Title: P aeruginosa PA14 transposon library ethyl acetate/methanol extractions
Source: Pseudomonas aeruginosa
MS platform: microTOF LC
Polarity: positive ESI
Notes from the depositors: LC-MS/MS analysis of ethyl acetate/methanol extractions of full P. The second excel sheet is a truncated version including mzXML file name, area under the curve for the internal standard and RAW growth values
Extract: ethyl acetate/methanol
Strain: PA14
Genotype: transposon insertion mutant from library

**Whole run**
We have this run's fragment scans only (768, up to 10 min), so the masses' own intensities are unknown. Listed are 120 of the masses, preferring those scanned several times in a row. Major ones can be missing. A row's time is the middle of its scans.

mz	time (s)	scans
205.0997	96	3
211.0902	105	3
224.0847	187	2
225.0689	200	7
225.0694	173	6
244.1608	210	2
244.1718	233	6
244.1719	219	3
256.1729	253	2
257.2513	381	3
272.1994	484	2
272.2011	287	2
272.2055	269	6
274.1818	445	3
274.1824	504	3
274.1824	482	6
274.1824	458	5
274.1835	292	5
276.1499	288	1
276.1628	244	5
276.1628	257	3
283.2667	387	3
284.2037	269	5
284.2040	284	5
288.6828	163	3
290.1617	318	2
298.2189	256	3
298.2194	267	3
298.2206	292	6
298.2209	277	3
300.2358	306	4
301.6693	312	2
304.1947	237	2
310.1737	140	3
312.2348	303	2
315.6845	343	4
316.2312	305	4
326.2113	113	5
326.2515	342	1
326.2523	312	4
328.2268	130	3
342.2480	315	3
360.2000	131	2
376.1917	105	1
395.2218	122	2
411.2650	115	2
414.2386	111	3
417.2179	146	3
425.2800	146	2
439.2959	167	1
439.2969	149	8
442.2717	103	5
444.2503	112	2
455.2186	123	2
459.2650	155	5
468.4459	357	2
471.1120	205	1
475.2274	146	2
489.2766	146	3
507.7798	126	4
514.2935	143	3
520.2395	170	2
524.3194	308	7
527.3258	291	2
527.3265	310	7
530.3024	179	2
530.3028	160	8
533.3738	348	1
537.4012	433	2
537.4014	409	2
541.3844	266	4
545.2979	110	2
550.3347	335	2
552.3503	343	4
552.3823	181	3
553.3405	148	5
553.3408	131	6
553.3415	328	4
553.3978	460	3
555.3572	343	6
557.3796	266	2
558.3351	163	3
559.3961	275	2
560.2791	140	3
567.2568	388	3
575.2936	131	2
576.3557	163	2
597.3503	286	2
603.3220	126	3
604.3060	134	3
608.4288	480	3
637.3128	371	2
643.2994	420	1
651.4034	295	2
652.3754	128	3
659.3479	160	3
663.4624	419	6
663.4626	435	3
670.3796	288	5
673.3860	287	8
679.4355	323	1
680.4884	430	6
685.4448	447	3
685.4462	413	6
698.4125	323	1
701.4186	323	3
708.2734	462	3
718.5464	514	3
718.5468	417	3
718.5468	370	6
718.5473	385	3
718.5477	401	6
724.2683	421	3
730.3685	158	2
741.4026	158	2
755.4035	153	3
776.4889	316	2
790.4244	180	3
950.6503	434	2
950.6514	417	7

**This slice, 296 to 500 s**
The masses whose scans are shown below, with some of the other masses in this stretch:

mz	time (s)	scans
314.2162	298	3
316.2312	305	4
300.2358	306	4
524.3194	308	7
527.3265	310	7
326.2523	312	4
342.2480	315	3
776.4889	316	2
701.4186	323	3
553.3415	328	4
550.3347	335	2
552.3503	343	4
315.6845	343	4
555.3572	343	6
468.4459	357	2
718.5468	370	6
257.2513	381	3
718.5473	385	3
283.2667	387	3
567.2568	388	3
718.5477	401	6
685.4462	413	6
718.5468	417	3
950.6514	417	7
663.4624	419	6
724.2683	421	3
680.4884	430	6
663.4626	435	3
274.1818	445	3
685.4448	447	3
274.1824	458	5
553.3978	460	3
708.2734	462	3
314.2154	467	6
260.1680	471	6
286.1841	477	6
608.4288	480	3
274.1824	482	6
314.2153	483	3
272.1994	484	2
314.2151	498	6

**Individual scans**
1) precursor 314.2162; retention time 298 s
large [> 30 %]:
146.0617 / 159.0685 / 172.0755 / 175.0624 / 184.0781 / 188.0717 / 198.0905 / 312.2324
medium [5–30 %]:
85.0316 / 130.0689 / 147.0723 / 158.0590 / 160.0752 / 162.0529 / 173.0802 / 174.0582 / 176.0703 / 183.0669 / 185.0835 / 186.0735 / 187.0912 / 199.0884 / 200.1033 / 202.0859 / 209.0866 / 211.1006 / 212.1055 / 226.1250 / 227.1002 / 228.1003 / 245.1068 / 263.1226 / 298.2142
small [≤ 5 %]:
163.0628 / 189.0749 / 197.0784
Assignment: Ion C20H28NO2+, likely [M+H]+ of C20H27NO2; structure open.
Annotated peaks:
  m/z 146.0617 C9H8NO+ (C11H20O lost)
  m/z 158.0590 C10H8NO+ (C10H20O lost)
  m/z 160.0752 C10H10NO+ (C10H18O lost)
  m/z 172.0755 C11H10NO+ (C9H18O lost)
  m/z 176.0703 C10H10NO2+ (C10H18 lost)
  m/z 188.0717 C11H10NO2+ (C9H18 lost)
  m/z 198.0905 C13H12NO+ (C7H16O lost)
  m/z 202.0859 C12H12NO2+ (C8H16 lost)
  m/z 212.1055 C14H14NO+ (C6H14O lost)
  m/z 226.1250 C15H16NO+ (C5H12O lost)
  m/z 228.1003 C14H14NO2+ (C6H14 lost)

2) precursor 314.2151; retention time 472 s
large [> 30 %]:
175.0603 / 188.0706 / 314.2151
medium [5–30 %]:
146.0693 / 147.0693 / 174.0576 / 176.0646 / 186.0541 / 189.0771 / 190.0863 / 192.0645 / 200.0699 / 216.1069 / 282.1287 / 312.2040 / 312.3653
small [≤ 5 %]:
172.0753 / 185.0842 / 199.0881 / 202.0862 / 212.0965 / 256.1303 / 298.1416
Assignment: Ion formula probably C20H28NO2+. A better scan would help confirm this.
Chance of each structure for C20H27NO2 [M+H]+:
  1-hydroxy-2-[(Z)-undec-4-enyl]quinolin-4-one, CCCCCCC=CCCCc1cc(=O)c2ccccc2n1O, p=6%
  1-methoxy-3-methyl-2-[(E)-non-2-enyl]quinolin-4-one, CCCCCCC=CCc1c(C)c(=O)c2ccccc2n1OC, p=5%
  2-((Z)-undec-4'-enyl)-4-hydroxyquinoline N-oxide, CCCCCCC=CCCCc1cc(O)c2ccccc2[n+]1[O-], p=3%
  none of these, p=86%
Annotated peaks:
  m/z 172.0753 C11H10NO+ (C9H18O lost)
  m/z 186.0541 C11H8NO2+ (C9H20 lost)
  m/z 188.0706 C11H10NO2+ (C9H18 lost)
  m/z 190.0863 C11H12NO2+ (C9H16 lost)
  m/z 200.0699 C12H10NO2+ (C8H18 lost)
  m/z 202.0862 C12H12NO2+ (C8H16 lost)
  m/z 256.1303 C16H18NO2+ (C4H10 lost)
  m/z 314.2151 C20H28NO2+ precursor

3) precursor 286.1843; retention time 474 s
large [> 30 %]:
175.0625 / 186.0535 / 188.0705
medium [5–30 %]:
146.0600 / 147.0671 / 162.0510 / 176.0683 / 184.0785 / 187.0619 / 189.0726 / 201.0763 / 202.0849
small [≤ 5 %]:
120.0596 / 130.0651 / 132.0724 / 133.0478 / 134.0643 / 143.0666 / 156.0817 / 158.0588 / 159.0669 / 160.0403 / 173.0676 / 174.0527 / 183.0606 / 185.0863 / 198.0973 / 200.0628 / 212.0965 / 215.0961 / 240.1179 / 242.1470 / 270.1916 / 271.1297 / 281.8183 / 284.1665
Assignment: Probably not a sample metabolite as such: calcium adduct ion, CaC15H29NNa+.

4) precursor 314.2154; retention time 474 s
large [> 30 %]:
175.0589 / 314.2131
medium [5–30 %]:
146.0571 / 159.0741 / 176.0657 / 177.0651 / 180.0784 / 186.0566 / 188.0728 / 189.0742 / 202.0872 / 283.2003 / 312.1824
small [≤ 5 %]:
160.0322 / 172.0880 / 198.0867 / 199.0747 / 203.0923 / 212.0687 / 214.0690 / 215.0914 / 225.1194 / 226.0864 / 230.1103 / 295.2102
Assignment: Ion formula probably C20H28NO2+. A better scan would help confirm this.

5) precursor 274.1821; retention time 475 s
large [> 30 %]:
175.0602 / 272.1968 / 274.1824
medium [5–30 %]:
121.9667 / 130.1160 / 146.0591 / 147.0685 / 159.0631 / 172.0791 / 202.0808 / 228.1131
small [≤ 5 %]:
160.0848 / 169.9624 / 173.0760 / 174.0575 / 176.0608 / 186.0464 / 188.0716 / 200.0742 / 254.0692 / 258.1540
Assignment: Ion formula probably C17H24NO2+. A better scan would help confirm this. Much of the strong signal is not assigned to this ion.

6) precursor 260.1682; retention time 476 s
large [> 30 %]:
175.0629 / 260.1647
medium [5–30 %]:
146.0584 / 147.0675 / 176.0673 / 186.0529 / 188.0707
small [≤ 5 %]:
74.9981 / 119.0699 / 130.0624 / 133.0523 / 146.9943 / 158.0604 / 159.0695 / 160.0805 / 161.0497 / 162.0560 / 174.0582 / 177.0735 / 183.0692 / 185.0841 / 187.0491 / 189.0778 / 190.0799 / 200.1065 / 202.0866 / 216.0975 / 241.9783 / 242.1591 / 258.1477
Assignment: Ion C16H22NO2+, likely [M+H]+ of C16H21NO2; structure open.
Chance of each structure for C16H21NO2 [M+H]+:
  2-heptyl-3-hydroxy-4(1H)-Quinolone, CCCCCCCc1nc2ccccc2c(O)c1O, p=25%
  none of these, p=75%
Annotated peaks:
  m/z 146.0584 C9H8NO+ (C7H14O lost)
  m/z 188.0707 C11H10NO2+ (C5H12 lost)
  m/z 260.1647 C16H22NO2+ precursor

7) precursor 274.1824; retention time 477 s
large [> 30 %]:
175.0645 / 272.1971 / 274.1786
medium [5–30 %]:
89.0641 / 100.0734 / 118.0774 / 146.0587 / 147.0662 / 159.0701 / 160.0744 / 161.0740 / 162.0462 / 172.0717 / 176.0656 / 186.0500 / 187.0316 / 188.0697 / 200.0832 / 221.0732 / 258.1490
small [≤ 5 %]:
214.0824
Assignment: Ion C17H24NO2+, likely [M+H]+ of C17H23NO2; structure open.

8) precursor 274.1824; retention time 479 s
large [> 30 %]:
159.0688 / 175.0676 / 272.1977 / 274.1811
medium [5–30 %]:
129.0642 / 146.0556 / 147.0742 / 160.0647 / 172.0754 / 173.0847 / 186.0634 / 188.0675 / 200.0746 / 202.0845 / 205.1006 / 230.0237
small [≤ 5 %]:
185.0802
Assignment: Ion formula probably C17H24NO2+. A better scan would help confirm this.

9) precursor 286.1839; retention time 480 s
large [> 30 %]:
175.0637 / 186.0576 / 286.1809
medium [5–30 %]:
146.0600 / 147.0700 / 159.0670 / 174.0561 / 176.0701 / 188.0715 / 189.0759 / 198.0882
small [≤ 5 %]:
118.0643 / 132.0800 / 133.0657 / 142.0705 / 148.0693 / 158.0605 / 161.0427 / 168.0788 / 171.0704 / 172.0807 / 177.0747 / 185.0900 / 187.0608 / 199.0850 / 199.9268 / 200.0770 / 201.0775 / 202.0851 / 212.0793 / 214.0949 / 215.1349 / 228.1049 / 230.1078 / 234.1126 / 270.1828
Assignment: Probably not a sample metabolite as such: calcium adduct ion, CaC17H28N+.

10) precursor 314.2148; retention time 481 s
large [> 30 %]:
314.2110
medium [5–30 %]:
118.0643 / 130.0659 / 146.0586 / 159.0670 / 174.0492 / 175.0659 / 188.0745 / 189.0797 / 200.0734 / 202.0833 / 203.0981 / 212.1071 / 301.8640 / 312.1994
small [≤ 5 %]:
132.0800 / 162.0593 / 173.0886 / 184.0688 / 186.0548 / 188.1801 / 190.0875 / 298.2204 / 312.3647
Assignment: Likely metal adduct ion.

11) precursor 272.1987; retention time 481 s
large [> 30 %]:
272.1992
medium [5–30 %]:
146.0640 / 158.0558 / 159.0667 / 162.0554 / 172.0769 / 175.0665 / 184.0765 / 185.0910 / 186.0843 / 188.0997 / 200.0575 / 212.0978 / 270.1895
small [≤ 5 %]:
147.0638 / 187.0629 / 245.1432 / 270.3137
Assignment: Probably not a sample metabolite as such: magnesium adduct ion, MgC13H27N3Na+. A better scan would help confirm this.

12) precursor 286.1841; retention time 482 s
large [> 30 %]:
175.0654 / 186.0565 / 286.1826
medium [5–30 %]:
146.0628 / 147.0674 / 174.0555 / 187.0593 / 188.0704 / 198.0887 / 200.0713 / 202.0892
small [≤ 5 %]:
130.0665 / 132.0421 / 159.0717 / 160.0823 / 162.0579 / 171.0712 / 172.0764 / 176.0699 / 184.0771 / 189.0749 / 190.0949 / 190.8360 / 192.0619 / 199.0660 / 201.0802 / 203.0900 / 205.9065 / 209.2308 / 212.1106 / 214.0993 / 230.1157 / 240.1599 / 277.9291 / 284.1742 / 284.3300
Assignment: Probably not a sample metabolite as such: calcium adduct ion, CaC15H29NNa+.

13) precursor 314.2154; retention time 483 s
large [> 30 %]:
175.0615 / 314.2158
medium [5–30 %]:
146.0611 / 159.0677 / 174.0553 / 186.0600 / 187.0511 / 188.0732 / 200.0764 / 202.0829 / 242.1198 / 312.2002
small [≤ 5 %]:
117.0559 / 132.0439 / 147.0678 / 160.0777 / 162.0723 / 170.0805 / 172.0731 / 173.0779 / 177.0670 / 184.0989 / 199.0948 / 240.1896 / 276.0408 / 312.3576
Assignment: Likely metal adduct ion.

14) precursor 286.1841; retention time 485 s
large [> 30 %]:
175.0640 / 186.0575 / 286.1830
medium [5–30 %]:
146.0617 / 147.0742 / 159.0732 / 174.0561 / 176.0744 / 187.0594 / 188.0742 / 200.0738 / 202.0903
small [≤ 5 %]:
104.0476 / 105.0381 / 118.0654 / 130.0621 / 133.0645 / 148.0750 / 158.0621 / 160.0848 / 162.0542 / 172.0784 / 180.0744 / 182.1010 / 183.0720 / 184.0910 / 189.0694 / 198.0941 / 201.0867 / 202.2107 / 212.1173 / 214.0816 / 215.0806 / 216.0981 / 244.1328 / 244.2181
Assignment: Probably not a sample metabolite as such: calcium adduct ion, CaC17H28N+.

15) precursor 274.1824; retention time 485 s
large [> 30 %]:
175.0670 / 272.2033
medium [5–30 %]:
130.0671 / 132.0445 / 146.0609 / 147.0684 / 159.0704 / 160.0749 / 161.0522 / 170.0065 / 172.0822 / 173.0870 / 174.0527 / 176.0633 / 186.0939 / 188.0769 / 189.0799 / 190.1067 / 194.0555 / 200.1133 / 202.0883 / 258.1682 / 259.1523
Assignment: Probably not a sample metabolite as such: calcium adduct ion, CaC14H29NNa+.

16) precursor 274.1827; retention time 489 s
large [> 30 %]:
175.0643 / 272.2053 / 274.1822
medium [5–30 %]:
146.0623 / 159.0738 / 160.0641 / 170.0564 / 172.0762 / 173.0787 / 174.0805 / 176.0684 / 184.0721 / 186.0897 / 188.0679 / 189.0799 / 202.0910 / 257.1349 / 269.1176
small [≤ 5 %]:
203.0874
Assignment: Ion formula probably C17H24NO2+. A better scan would help confirm this.

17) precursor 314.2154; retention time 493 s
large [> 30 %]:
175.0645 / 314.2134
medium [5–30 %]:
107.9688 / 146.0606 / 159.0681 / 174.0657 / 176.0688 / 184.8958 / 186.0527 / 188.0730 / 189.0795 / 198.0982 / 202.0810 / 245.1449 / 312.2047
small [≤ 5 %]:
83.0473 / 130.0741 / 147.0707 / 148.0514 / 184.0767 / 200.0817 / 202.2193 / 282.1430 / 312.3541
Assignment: Ion formula probably C20H28NO2+. A better scan would help confirm this.
Annotated peaks:
  m/z 83.0473 C5H7O+
  m/z 146.0606 C9H8NO+ (C11H20O lost)
  m/z 184.0767 C12H10NO+ (C8H18O lost)
  m/z 186.0527 C11H8NO2+ (C9H20 lost)
  m/z 314.2134 C20H28NO2+ precursor

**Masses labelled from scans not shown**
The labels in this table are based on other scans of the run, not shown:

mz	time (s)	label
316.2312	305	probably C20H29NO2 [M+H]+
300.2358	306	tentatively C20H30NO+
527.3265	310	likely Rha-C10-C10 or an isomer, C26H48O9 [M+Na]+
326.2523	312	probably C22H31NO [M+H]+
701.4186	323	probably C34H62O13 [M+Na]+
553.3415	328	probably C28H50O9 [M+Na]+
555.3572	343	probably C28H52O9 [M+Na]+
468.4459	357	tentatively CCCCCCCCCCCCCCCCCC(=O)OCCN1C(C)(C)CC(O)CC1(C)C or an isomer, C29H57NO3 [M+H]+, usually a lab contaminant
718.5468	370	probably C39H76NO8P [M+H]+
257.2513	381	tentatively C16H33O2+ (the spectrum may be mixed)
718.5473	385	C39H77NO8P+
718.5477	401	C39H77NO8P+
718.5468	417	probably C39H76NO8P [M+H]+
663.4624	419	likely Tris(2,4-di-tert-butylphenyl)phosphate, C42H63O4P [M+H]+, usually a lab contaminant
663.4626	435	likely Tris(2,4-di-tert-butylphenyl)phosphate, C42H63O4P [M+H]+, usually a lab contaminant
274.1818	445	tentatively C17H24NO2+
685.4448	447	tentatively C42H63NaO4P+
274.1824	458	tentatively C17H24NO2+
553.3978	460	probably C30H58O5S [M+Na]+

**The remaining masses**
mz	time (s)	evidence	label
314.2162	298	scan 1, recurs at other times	probably C20H27NO2 [M+H]+ (perhaps background, or a peak's tail)
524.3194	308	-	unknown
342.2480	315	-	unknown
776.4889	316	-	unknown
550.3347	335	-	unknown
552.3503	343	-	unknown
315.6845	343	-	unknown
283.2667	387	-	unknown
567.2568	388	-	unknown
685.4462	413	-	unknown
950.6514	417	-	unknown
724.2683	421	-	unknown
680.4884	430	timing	probably [M+NH4]+ of the molecule that gives 663.4626 (likely Tris(2,4-di-tert-butylphenyl)phosphate), usually a lab contaminant
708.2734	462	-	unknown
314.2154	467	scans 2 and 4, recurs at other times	tentatively C20H28NO2+ (perhaps background, or a peak's tail)
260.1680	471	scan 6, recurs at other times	probably C16H21NO2 [M+H]+ (perhaps background, or a peak's tail)
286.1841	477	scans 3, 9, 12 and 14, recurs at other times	probably a calcium adduct ion (perhaps background, or a peak's tail)
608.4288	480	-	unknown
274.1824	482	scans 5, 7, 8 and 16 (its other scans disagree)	probably C17H23NO2 [M+H]+
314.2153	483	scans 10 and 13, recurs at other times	probably a metal adduct ion (perhaps background, or a peak's tail)
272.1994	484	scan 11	probably a magnesium adduct ion
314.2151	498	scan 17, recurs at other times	tentatively C20H28NO2+ (perhaps background, or a peak's tail)

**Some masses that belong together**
- At 435 s, 2 masses probably come from one molecule, likely Tris(2,4-di-tert-butylphenyl)phosphate (C42H63O4P), usually a lab contaminant: 663.4626 [M+H]+ and 680.4884 [M+NH4]+.